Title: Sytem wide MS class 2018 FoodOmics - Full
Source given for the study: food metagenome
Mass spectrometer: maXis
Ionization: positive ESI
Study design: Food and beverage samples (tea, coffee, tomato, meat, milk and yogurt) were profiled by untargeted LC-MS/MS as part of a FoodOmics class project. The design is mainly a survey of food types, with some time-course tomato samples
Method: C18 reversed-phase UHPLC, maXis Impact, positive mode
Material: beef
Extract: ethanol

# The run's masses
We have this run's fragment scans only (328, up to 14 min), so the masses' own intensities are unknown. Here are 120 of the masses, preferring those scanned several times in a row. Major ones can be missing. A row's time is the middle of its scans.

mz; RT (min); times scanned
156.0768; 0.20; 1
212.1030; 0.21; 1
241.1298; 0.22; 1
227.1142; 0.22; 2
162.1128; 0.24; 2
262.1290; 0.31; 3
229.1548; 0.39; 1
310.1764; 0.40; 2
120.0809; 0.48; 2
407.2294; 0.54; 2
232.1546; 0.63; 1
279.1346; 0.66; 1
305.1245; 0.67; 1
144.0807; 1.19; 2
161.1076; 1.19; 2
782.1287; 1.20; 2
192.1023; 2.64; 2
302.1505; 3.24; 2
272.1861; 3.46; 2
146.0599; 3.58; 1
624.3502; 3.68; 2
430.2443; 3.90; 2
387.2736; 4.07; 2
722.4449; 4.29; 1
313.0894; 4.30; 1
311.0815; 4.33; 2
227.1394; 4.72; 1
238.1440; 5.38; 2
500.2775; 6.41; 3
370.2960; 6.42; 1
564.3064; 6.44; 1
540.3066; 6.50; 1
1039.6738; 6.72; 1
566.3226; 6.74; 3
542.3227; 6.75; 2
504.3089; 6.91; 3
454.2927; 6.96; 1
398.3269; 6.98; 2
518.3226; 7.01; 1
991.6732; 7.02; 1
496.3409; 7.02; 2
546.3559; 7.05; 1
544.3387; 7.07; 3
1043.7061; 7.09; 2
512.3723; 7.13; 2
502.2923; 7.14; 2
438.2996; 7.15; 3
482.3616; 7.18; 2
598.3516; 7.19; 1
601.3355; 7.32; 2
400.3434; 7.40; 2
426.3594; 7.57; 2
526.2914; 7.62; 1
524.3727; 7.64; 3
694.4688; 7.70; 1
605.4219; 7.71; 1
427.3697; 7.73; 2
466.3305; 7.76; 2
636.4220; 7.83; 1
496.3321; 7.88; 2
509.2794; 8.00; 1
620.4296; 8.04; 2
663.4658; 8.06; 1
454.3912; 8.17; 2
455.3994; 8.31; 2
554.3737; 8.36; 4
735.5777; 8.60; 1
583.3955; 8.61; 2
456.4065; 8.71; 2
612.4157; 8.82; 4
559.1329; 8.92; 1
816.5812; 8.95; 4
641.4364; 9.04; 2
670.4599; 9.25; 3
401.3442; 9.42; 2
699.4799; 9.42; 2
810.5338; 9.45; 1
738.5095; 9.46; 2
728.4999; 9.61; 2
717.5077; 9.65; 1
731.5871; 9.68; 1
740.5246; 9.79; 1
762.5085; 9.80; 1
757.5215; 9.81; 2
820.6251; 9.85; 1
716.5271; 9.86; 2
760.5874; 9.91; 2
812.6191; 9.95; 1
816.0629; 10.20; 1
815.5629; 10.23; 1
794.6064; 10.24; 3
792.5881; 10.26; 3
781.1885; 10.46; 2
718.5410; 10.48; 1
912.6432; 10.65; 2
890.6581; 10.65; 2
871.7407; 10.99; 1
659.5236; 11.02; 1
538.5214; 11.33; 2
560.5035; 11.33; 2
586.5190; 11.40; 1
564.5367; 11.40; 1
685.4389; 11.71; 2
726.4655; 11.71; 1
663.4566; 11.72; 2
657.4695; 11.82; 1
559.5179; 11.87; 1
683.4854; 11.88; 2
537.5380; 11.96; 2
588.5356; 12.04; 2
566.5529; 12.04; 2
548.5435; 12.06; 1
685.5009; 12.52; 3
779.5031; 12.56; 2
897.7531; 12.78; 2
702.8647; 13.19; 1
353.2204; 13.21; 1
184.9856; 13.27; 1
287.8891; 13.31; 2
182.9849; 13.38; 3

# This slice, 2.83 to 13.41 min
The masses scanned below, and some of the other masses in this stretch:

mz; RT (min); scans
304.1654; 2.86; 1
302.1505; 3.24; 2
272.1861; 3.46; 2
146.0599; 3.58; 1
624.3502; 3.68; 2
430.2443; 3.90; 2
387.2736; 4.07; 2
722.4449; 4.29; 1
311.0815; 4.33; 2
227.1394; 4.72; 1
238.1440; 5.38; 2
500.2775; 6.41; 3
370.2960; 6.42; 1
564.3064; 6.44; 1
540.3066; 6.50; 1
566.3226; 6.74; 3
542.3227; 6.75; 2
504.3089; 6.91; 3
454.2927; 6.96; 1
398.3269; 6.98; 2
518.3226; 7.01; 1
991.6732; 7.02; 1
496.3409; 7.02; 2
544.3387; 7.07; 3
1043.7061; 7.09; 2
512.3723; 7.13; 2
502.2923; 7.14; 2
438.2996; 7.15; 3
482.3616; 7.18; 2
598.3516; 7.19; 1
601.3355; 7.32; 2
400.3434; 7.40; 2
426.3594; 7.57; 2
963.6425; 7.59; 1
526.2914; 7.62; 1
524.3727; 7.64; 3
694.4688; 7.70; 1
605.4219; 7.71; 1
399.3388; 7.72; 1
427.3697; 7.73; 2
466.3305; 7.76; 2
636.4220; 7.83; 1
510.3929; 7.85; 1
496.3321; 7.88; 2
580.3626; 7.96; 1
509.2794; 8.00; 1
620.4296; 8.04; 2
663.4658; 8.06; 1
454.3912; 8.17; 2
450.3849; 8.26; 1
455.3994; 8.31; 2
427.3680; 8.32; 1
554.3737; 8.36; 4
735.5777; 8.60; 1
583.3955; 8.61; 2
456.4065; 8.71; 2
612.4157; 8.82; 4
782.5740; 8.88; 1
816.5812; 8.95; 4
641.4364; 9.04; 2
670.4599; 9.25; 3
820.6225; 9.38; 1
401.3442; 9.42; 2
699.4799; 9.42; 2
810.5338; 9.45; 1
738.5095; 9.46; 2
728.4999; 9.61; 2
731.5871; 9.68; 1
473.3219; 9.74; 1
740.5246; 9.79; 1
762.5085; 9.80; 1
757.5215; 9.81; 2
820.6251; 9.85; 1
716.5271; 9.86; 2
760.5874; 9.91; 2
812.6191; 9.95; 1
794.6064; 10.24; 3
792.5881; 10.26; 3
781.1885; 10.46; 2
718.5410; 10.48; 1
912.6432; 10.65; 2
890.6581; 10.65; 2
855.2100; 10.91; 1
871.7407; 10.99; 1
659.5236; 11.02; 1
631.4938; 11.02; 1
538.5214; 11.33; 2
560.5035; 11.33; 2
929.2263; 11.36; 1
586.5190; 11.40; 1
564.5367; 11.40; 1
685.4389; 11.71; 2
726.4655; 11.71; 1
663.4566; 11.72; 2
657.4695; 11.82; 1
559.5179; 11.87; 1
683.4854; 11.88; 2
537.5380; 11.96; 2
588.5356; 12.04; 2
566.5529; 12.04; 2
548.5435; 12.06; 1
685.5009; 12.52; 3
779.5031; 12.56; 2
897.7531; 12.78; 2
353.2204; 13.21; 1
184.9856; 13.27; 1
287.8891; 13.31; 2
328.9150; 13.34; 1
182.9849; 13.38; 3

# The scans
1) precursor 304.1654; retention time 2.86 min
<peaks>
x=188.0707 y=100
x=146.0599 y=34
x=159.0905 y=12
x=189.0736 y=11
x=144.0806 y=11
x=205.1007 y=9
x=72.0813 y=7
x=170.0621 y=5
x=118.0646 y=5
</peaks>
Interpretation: Tentatively Val-trp, CC(C)C(N)C(=O)NC(Cc1c[nH]c2ccccc12)C(=O)O or a related isomer (C16H21N3O3, [M+H]+). Confidence 0.63. Likely class: Carboxylic acids and derivatives.
Peaks: 72.0813 = C4H10N+; 118.0646 = C8H8N+ (loss of C8H14N2O3); 144.0806 = C10H10N+ (loss of C6H12N2O3); 146.0599 = C9H8NO+ (loss of C7H14N2O2); 188.0707 = C11H10NO2+ (loss of C5H12N2O)

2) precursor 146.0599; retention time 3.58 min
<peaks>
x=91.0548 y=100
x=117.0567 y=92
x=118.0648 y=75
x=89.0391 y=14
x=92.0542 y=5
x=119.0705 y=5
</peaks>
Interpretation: Ion formula C9H8NO+; adduct and structure open. Confidence 1.00.
Peaks: 89.0391 = C7H5+ (loss of C2H3NO); 91.0548 = C7H7+ (loss of C2HNO); 117.0567 = C8H7N+•; 118.0648 = C8H8N+ (loss of CO)

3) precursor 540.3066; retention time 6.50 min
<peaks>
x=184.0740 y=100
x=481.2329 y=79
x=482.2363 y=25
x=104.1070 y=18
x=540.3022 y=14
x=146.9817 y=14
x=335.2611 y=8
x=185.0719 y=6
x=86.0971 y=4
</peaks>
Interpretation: Ion formula C26H48NNaO7P+; adduct and structure open. Confidence 0.99. Likely class: Glycerophospholipids.
Peaks: 86.0971 = C5H12N+; 104.1070 = C5H14NO+; 146.9817 = C2H5NaO4P+; 481.2329 = C23H39NaO7P+ (loss of C3H9N); 540.3022 = C26H48NNaO7P+ precursor

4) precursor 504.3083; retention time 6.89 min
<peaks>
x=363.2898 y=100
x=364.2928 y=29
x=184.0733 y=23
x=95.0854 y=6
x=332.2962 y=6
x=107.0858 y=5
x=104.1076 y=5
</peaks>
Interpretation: Ion formula C25H47NO7P+; adduct and structure open. Confidence 1.00.
Peaks: 95.0854 = C7H11+; 104.1076 = C5H14NO+; 107.0858 = C8H11+; 332.2962 = C22H38NO+ (loss of C3H9O6P); 363.2898 = C23H39O3+ (loss of C2H8NO4P)

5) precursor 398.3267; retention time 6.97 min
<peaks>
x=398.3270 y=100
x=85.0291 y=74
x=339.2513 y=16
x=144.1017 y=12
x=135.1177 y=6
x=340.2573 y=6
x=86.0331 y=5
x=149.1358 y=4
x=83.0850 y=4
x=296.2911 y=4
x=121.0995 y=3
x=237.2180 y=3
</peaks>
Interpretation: Lipid: CAR 16:1 (C23H43NO4, [M+H]+).
Peaks: 83.0850 = C6H11+; 85.0291 = C4H5O2+; 135.1177 = C10H15+; 144.1017 = C7H14NO2+; 398.3270 = C23H44NO4+ precursor

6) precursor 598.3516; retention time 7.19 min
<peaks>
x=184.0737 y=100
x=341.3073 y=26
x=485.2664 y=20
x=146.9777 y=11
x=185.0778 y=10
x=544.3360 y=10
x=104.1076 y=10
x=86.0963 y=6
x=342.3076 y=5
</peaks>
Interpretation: By mass alone: 104.1076 C5H14NO+, 86.0963 C5H12N+.

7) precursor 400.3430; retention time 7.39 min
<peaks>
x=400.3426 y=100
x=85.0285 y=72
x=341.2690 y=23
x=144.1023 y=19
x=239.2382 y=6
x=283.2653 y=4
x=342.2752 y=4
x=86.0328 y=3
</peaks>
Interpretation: Ion formula C23H46NO4+; adduct and structure open. Confidence 1.00. Likely class: Fatty Acyls.
Peaks: 85.0285 = C4H5O2+; 144.1023 = C7H14NO2+; 239.2382 = C16H31O+ (loss of C7H15NO3); 283.2653 = C18H35O2+ (loss of C5H11NO2); 341.2690 = C20H37O4+ (loss of C3H9N); 400.3426 = C23H46NO4+ precursor

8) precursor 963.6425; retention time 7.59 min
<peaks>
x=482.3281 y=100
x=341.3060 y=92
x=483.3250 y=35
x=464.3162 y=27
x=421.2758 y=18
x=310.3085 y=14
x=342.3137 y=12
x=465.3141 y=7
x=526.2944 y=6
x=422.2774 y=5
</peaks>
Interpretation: Ion formula C46H97N2O14P2+; adduct and structure open. Confidence 0.95. Likely class: Glycerophospholipids.
Peaks: 341.3060 = C21H41O3+

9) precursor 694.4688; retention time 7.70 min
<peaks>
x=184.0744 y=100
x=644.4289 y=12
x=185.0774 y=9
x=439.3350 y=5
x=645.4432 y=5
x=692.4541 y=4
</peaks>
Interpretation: Probably PC 27:1;O2, C35H68NO10P, as [M+H]+. Confidence 0.81.
Peaks: 439.3350 = C26H48O3P+; 644.4289 = C34H63NO8P+

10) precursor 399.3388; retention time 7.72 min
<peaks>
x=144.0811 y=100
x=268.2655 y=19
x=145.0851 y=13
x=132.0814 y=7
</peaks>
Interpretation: Ion C26H43N2O+, likely [M+H]+ of C26H42N2O; structure open. Confidence 0.98. Likely class: Indoles and derivatives.
Peaks: 132.0814 = C9H10N+; 144.0811 = C10H10N+; 268.2655 = C17H34NO+ (loss of C9H9N)

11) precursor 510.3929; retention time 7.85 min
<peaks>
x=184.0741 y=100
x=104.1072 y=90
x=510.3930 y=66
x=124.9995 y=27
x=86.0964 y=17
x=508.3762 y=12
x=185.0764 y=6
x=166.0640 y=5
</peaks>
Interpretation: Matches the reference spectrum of LPC O-18:0: C26H56NO6P, ion [M+H]+. Compound class: ether lysophosphatidylcholine.
Peaks: 86.0964 = C5H12N+; 104.1072 = C5H14NO+; 124.9995 = C2H6O4P+; 166.0640 = C5H13NO3P+; 510.3930 = C26H57NO6P+ precursor

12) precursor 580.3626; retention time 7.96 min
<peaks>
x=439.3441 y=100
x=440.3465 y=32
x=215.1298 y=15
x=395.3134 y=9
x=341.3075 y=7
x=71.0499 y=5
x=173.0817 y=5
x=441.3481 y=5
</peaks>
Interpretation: Ion formula C28H55NO9P+; adduct and structure open. Confidence 0.98. Likely class: Glycerophospholipids.
Peaks: 71.0499 = C4H7O+; 173.0817 = C8H13O4+; 215.1298 = C11H19O4+; 341.3075 = C21H41O3+; 439.3441 = C26H47O5+ (loss of C2H8NO4P)

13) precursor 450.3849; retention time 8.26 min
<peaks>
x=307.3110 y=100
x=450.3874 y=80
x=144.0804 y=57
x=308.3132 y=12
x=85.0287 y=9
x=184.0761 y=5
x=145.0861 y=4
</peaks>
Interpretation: Tentative composition C30H48N3+. Confidence 0.66.
Peaks: 144.0804 = C10H10N+; 307.3110 = C20H39N2+ (loss of C10H9N); 450.3874 = C30H48N3+ precursor

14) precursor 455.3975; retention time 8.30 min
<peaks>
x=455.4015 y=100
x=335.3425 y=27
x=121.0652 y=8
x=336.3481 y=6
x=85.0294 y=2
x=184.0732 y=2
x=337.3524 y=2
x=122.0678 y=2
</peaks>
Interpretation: Tentative composition C30H51N2O+. Confidence 0.65.
Peaks: 121.0652 = C8H9O+; 335.3425 = C22H43N2+ (loss of C8H8O); 455.4015 = C30H51N2O+ precursor

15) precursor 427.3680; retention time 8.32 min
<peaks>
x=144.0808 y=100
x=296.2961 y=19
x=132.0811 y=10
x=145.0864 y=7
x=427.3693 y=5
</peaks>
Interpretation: Ion C28H47N2O+, likely [M+H]+ of C28H46N2O; structure open. Confidence 0.98. Likely class: Indoles and derivatives.
Peaks: 132.0811 = C9H10N+; 144.0808 = C10H10N+; 296.2961 = C19H38NO+ (loss of C9H9N); 427.3693 = C28H47N2O+ precursor

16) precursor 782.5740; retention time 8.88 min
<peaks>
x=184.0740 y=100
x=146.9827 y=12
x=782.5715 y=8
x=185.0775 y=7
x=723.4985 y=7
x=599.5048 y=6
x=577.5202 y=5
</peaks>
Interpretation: C42H82NO8P, [M+Na]+: PC 34:1 or an isomer (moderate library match).
Peaks: 146.9827 = C2H5NaO4P+; 782.5715 = C42H82NNaO8P+ precursor

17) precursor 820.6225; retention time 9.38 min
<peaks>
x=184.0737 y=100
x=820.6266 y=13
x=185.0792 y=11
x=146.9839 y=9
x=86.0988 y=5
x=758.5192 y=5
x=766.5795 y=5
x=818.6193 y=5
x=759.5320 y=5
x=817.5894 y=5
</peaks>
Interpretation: Tentative composition C48H87NO7P+. The call may need more than this one scan. Confidence 0.53.
Peaks: 146.9839 = C4H4O4P+; 766.5795 = C44H81NO7P+ (loss of C4H6)

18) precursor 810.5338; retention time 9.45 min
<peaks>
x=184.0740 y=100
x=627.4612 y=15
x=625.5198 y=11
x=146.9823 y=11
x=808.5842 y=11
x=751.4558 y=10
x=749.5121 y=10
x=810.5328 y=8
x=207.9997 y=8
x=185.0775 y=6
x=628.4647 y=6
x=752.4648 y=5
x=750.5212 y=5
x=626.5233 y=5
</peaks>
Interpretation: Ion C44H77NO10P+, likely [M+H]+ of C44H76NO10P; structure open. Confidence 0.90. Likely class: Glycerophospholipids.
Peaks: 207.9997 = C5H7NO6P+; 749.5121 = C43H74O8P+ (loss of CH3NO2); 751.4558 = C41H68O10P+ (loss of C3H9N); 810.5328 = C44H77NO10P+ precursor

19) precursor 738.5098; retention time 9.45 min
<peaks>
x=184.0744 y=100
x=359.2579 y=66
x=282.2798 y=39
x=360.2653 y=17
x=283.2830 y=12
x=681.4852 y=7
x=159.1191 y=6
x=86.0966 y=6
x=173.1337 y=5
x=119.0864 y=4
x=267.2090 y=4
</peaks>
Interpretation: Ion formula C41H73NO8P+; adduct and structure open. Confidence 0.96. Likely class: Glycerophospholipids.
Peaks: 86.0966 = C5H12N+; 119.0864 = C9H11+; 173.1337 = C13H17+; 267.2090 = C13H32O3P+; 282.2798 = C18H36NO+; 359.2579 = C23H35O3+; 360.2653 = C19H39NO3P+; 681.4852 = C39H70O7P+ (loss of C2H3NO)

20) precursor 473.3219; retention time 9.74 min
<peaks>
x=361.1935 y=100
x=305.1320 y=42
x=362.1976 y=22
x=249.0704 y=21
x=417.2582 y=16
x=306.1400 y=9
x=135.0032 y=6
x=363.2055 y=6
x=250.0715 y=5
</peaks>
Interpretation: Ion C29H46O3P+, likely [M+H]+ of C29H45O3P; structure open. Confidence 0.94.
Peaks: 305.1320 = C17H22O3P+ (loss of C12H24); 361.1935 = C21H30O3P+ (loss of C8H16); 417.2582 = C25H38O3P+ (loss of C4H8)
Candidates for C29H45O3P [M+H]+, with the chance of each: CC(C)(C)c1ccc(OP(C)(=O)Oc2ccc(C(C)(C)C)cc2C(C)(C)C)c(C(C)(C)C)c1, p=0.25; bis(2,4-ditert-butylphenyl) methyl phosphite, COP(Oc1ccc(C(C)(C)C)cc1C(C)(C)C)Oc1ccc(C(C)(C)C)cc1C(C)(C)C, p=0.14; Cc1cc(C(C)(C)C)c(OP(O)Oc2ccc(C(C)(C)C)cc2C(C)(C)C)c(C(C)(C)C)c1, p=0.11; other, p=0.50

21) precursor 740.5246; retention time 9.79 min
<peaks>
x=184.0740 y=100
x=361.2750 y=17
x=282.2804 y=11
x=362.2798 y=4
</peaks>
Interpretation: Ion formula C41H75NO8P+; adduct and structure open. Confidence 0.97.
Peaks: 282.2804 = C18H36NO+; 361.2750 = C23H37O3+

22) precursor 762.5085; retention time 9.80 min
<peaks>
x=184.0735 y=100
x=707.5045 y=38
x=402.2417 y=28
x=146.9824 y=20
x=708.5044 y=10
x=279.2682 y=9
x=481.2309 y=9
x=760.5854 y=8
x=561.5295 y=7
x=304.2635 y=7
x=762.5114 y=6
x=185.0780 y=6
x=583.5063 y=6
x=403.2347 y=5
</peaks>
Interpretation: Ion formula C41H74NNaO8P+; adduct and structure open. Another ion of the same compound would help confirm this. Confidence 0.92.
Peaks: 146.9824 = C2H5NaO4P+; 481.2309 = C23H39NaO7P+; 762.5114 = C41H74NNaO8P+ precursor

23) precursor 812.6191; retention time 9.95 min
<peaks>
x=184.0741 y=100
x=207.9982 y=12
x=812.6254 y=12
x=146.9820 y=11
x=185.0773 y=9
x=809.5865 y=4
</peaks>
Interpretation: Ion C46H87NO8P+, likely [M+H]+ of C46H86NO8P; structure open. Confidence 0.95. Likely class: Glycerophospholipids.

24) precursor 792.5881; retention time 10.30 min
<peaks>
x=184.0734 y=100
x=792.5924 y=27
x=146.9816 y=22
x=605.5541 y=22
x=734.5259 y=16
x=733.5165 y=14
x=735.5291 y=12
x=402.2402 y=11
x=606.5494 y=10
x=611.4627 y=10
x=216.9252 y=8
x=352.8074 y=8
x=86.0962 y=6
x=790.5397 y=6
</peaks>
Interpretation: Losses from the precursor: C3H9N to 733.5165. By mass alone: 86.0962 C5H12N+.

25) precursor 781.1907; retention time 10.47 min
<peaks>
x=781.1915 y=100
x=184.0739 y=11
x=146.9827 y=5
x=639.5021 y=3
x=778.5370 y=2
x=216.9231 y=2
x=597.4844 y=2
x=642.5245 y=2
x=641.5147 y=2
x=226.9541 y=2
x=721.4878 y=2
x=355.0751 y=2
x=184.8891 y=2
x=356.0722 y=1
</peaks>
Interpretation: Reads as siloxane background ion. This scan alone may not settle the call. Confidence 0.93.

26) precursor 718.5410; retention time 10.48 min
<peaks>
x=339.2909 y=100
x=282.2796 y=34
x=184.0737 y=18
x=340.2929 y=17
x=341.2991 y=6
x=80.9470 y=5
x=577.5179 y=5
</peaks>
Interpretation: Ion formula C39H77NO8P+; adduct and structure open. Confidence 0.98. Likely class: Glycerophospholipids.
Peaks: 282.2796 = C18H36NO+; 339.2909 = C21H39O3+; 577.5179 = C37H69O4+ (loss of C2H8NO4P)

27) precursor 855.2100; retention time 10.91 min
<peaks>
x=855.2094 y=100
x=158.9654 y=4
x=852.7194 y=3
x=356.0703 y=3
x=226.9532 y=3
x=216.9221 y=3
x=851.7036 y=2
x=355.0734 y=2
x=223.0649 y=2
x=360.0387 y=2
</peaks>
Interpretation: Reads as siloxane background ion. This scan alone may not settle the call. Confidence 0.93.

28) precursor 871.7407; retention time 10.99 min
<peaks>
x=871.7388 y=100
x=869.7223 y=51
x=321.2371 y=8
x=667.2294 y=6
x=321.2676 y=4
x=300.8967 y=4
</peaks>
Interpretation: Tentative composition C55H99O7+.

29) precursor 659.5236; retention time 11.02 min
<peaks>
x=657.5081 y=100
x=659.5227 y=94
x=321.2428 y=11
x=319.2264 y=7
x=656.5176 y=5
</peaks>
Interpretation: Ion formula C39H72NaO6+; adduct and structure open.

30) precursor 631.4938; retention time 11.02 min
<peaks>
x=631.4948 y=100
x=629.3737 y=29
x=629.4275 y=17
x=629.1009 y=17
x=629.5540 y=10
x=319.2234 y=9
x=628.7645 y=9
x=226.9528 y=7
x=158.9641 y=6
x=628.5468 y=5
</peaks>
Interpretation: Ion formula C37H68NaO6+; adduct and structure open. This scan alone may not settle the call.

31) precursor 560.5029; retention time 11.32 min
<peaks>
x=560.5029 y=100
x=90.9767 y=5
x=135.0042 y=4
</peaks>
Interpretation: Ion formula C34H67NNaO3+; adduct and structure open. Another ion of the same compound would help confirm this.

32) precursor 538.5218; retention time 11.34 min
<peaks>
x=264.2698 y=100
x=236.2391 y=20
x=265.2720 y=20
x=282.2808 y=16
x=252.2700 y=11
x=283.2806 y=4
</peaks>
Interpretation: Fragments are those of a ceramide. Mass fits Cer 18:1;O2/16:0, C34H67NO3, as [M+H]+.
Peaks: 236.2391 = C16H30N+; 252.2700 = C17H34N+; 264.2698 = C18H34N+; 282.2808 = C18H36NO+

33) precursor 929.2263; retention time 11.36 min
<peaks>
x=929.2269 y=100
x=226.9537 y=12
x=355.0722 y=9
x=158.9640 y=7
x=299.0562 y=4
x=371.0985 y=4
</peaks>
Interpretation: Reads as siloxane background ion. This scan alone may not settle the call. Confidence 0.93.

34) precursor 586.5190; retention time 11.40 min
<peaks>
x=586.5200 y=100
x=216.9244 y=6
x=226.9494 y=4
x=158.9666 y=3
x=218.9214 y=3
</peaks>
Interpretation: Ion formula C36H69NNaO3+; adduct and structure open. Another ion of the same compound would help confirm this.

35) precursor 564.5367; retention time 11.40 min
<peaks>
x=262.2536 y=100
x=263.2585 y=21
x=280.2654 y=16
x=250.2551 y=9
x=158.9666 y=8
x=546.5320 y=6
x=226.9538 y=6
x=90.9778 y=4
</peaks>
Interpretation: A weak lead: Cer 36:2;O2, C36H69NO3, [M+H]+. This scan alone may not settle the call. Confidence 0.65.
Peaks: 250.2551 = C17H32N+; 262.2536 = C18H32N+; 280.2654 = C18H34NO+

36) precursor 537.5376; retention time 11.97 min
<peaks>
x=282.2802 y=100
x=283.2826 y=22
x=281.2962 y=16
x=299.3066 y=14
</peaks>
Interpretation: Tentatively N-[2-(hexadecanoylamino)ethyl]hexadecanamide, CCCCCCCCCCCCCCCC(=O)NCCNC(=O)CCCCCCCCCCCCCCC or a related isomer (C34H68N2O2, [M+H]+). Confidence 0.68.
Peaks: 281.2962 = C18H37N2+; 282.2802 = C18H36NO+; 299.3066 = C18H39N2O+

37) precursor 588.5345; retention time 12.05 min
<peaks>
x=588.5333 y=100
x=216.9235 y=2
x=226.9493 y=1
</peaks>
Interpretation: Reads as inorganic or metal-containing ion. This scan alone may not settle the call. Confidence 0.78.

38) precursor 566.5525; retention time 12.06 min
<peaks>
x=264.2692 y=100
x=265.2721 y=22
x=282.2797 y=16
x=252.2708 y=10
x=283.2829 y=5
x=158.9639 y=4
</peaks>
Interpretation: The fragments point to ceramide: Cer 18:1;O2/18:0, C36H71NO3, [M+H]+.
Peaks: 252.2708 = C17H34N+; 264.2692 = C18H34N+; 282.2797 = C18H36NO+

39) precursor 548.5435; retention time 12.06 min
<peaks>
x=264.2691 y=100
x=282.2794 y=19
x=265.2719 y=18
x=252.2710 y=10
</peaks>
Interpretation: Comes out with scan 38, and the two masses fit one molecule, C36H71NO3, as [M+H]+ there and [M+H-H2O]+ here. Probably Cer 36:1;O2, C36H71NO3, as [M+H-H2O]+. Confidence 0.75.
Peaks: 264.2691 = C18H34N+; 282.2794 = C18H36NO+

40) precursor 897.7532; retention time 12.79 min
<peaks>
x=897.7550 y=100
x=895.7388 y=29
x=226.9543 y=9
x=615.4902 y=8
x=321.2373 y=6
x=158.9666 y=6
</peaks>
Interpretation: Tentative composition C55H102NaO7+. This scan alone may not settle the call.

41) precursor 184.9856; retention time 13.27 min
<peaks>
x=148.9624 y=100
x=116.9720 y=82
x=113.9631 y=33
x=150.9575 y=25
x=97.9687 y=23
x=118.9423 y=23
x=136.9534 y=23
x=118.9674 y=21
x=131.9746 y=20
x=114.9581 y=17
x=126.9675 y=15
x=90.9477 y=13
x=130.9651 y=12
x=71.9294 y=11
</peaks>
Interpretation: Reads as inorganic or metal-containing ion. Confidence 0.80.

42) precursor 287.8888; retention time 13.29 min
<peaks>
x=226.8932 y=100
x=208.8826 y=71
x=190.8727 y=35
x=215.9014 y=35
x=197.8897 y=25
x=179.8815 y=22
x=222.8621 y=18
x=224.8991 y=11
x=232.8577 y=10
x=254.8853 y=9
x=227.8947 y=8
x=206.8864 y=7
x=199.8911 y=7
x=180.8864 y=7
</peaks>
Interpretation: Reads as inorganic or metal-containing ion. Confidence 0.80.

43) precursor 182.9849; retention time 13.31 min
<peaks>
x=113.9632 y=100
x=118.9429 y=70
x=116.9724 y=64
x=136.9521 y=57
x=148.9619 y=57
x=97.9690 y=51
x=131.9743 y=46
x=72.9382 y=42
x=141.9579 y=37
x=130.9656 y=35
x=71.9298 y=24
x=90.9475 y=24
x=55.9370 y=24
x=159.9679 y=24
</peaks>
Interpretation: Reads as inorganic or metal-containing ion. Confidence 0.80.

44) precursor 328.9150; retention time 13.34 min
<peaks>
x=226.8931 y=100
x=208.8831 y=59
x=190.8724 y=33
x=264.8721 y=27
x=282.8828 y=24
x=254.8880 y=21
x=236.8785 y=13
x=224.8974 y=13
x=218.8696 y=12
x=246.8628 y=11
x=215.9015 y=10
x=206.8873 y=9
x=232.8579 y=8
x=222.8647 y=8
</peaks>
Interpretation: Reads as inorganic or metal-containing ion. Confidence 0.80.

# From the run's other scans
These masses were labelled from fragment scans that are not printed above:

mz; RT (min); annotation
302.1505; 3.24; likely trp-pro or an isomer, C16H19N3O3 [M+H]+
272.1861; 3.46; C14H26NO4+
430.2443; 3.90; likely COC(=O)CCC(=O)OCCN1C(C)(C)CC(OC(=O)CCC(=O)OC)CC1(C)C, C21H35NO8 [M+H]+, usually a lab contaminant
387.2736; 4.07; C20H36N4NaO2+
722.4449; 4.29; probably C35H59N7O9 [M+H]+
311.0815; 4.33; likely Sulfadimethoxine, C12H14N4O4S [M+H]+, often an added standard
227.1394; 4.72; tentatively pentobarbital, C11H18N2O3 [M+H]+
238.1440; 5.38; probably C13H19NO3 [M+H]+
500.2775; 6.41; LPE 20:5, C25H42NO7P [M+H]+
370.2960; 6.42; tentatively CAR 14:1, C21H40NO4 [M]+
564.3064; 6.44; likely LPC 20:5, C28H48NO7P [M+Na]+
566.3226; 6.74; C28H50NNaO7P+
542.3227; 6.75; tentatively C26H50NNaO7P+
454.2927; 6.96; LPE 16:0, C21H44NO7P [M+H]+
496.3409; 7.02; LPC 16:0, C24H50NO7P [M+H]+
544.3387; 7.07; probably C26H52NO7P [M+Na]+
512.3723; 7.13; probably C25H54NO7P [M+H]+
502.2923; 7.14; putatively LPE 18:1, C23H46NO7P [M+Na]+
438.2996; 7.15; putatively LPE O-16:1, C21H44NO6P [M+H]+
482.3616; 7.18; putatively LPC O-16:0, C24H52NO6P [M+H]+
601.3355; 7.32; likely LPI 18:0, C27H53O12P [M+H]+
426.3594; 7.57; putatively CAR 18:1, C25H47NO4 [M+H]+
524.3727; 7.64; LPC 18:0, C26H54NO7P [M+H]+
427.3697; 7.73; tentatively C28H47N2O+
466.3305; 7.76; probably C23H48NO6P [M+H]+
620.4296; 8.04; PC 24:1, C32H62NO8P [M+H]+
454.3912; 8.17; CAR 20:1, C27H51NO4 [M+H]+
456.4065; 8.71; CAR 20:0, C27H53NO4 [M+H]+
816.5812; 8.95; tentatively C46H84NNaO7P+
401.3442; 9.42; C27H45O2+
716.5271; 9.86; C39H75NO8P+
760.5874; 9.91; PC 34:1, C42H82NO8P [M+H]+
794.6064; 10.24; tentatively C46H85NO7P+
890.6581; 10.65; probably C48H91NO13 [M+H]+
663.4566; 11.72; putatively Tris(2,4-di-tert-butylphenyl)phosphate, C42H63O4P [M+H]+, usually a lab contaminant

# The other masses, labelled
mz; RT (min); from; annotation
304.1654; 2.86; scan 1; tentatively Val-trp or an isomer, C16H21N3O3 [M+H]+
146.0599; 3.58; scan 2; C9H8NO+
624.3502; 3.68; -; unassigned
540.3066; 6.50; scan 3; C26H48NNaO7P+
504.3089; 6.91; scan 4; C25H47NO7P+
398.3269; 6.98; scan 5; CAR 16:1, C23H43NO4 [M+H]+
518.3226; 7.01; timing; probably [M+Na]+ of the molecule that gives 496.3409 (LPC 16:0)
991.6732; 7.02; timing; probably [2M+H]+ of the molecule that gives 496.3409 (LPC 16:0)
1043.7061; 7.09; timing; probably [2M+H]+ of the molecule that gives 544.3387 (C26H52NO7P)
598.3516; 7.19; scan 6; unassigned
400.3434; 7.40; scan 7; C23H46NO4+
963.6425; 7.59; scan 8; C46H97N2O14P2+
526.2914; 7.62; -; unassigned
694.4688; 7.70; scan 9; likely PC 27:1;O2, C35H68NO10P [M+H]+
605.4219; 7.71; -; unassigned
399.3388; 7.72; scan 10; probably C26H42N2O [M+H]+
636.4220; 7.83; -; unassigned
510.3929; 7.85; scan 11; putatively LPC O-18:0, C26H56NO6P [M+H]+
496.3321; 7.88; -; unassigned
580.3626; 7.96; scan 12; C28H55NO9P+
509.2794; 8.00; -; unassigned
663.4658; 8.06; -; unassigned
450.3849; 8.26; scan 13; tentatively C30H48N3+
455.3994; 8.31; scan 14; tentatively C30H51N2O+
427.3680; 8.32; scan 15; probably C28H46N2O [M+H]+
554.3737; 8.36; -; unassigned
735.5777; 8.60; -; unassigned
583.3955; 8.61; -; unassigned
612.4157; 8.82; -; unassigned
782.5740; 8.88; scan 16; tentatively PC 34:1 or an isomer, C42H82NO8P [M+Na]+
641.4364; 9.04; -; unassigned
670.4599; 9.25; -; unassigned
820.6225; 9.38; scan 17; tentatively C48H87NO7P+
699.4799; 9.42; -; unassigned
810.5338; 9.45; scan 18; probably C44H76NO10P [M+H]+
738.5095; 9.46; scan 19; C41H73NO8P+
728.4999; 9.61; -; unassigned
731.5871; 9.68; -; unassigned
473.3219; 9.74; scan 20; probably C29H45O3P [M+H]+
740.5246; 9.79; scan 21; C41H75NO8P+
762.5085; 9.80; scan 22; probably C41H74NNaO8P+
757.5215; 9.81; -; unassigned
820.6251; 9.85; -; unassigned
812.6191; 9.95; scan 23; probably C46H86NO8P [M+H]+
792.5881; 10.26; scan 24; unassigned
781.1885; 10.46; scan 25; probably a siloxane background ion
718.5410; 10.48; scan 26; C39H77NO8P+
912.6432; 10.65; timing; probably [M+Na]+ of the molecule that gives 890.6581 (C48H91NO13)
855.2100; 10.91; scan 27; probably a siloxane background ion
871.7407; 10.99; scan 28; tentatively C55H99O7+
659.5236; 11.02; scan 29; probably C39H72NaO6+
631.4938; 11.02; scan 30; probably C37H68NaO6+
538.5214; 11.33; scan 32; Cer 18:1;O2/16:0, C34H67NO3 [M+H]+
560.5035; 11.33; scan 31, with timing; probably [M+Na]+ of the molecule that gives 538.5214 (Cer 18:1;O2/16:0)
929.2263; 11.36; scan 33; probably a siloxane background ion
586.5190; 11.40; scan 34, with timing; probably [M+Na]+ of the molecule that gives 564.5367 (tentatively Cer 36:2;O2)
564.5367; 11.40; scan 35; tentatively Cer 36:2;O2, C36H69NO3 [M+H]+
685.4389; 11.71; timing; probably [M+Na]+ of the molecule that gives 663.4566 (putatively Tris(2,4-di-tert-butylphenyl)phosphate), usually a lab contaminant
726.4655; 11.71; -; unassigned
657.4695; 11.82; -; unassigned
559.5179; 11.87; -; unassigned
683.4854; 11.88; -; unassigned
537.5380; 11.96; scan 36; tentatively N-[2-(hexadecanoylamino)ethyl]hexadecanamide or an isomer, C34H68N2O2 [M+H]+, usually a lab contaminant
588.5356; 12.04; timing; probably [M+Na]+ of the molecule that gives 566.5529 (Cer 18:1;O2/18:0)
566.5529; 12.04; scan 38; Cer 18:1;O2/18:0, C36H71NO3 [M+H]+
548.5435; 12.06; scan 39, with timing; probably [M+H-H2O]+ of the molecule that gives 566.5529 (Cer 18:1;O2/18:0)
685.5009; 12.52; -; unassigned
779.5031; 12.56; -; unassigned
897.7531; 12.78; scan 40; tentatively C55H102NaO7+
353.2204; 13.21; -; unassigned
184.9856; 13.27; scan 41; probably an inorganic or metal-containing ion
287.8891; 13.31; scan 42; probably an inorganic or metal-containing ion
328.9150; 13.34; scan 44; probably an inorganic or metal-containing ion
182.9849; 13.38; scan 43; probably an inorganic or metal-containing ion

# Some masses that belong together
- At 7.02 min, 3 masses probably come from one molecule, LPC 16:0 (C24H50NO7P): 496.3409 [M+H]+, 518.3226 [M+Na]+ and 991.6732 [2M+H]+.
- At 7.07 min, 2 masses probably come from one molecule, C26H52NO7P: 544.3387 [M+Na]+ and 1043.7061 [2M+H]+.
- At 10.65 min, 2 masses probably come from one molecule, C48H91NO13: 890.6581 [M+H]+ and 912.6432 [M+Na]+.
- At 11.33 min, 2 masses probably come from one molecule, Cer 18:1;O2/16:0 (C34H67NO3): 538.5214 [M+H]+ and 560.5035 [M+Na]+.
- At 11.40 min, 2 masses probably come from one molecule, tentatively Cer 36:2;O2 (C36H69NO3): 564.5367 [M+H]+ and 586.5190 [M+Na]+.
- At 11.72 min, 2 masses probably come from one molecule, putatively Tris(2,4-di-tert-butylphenyl)phosphate (C42H63O4P), usually a lab contaminant: 663.4566 [M+H]+ and 685.4389 [M+Na]+.
- At 12.04 min, 3 masses probably come from one molecule, Cer 18:1;O2/18:0 (C36H71NO3): 566.5529 [M+H]+, 588.5356 [M+Na]+ and 548.5435 [M+H-H2O]+.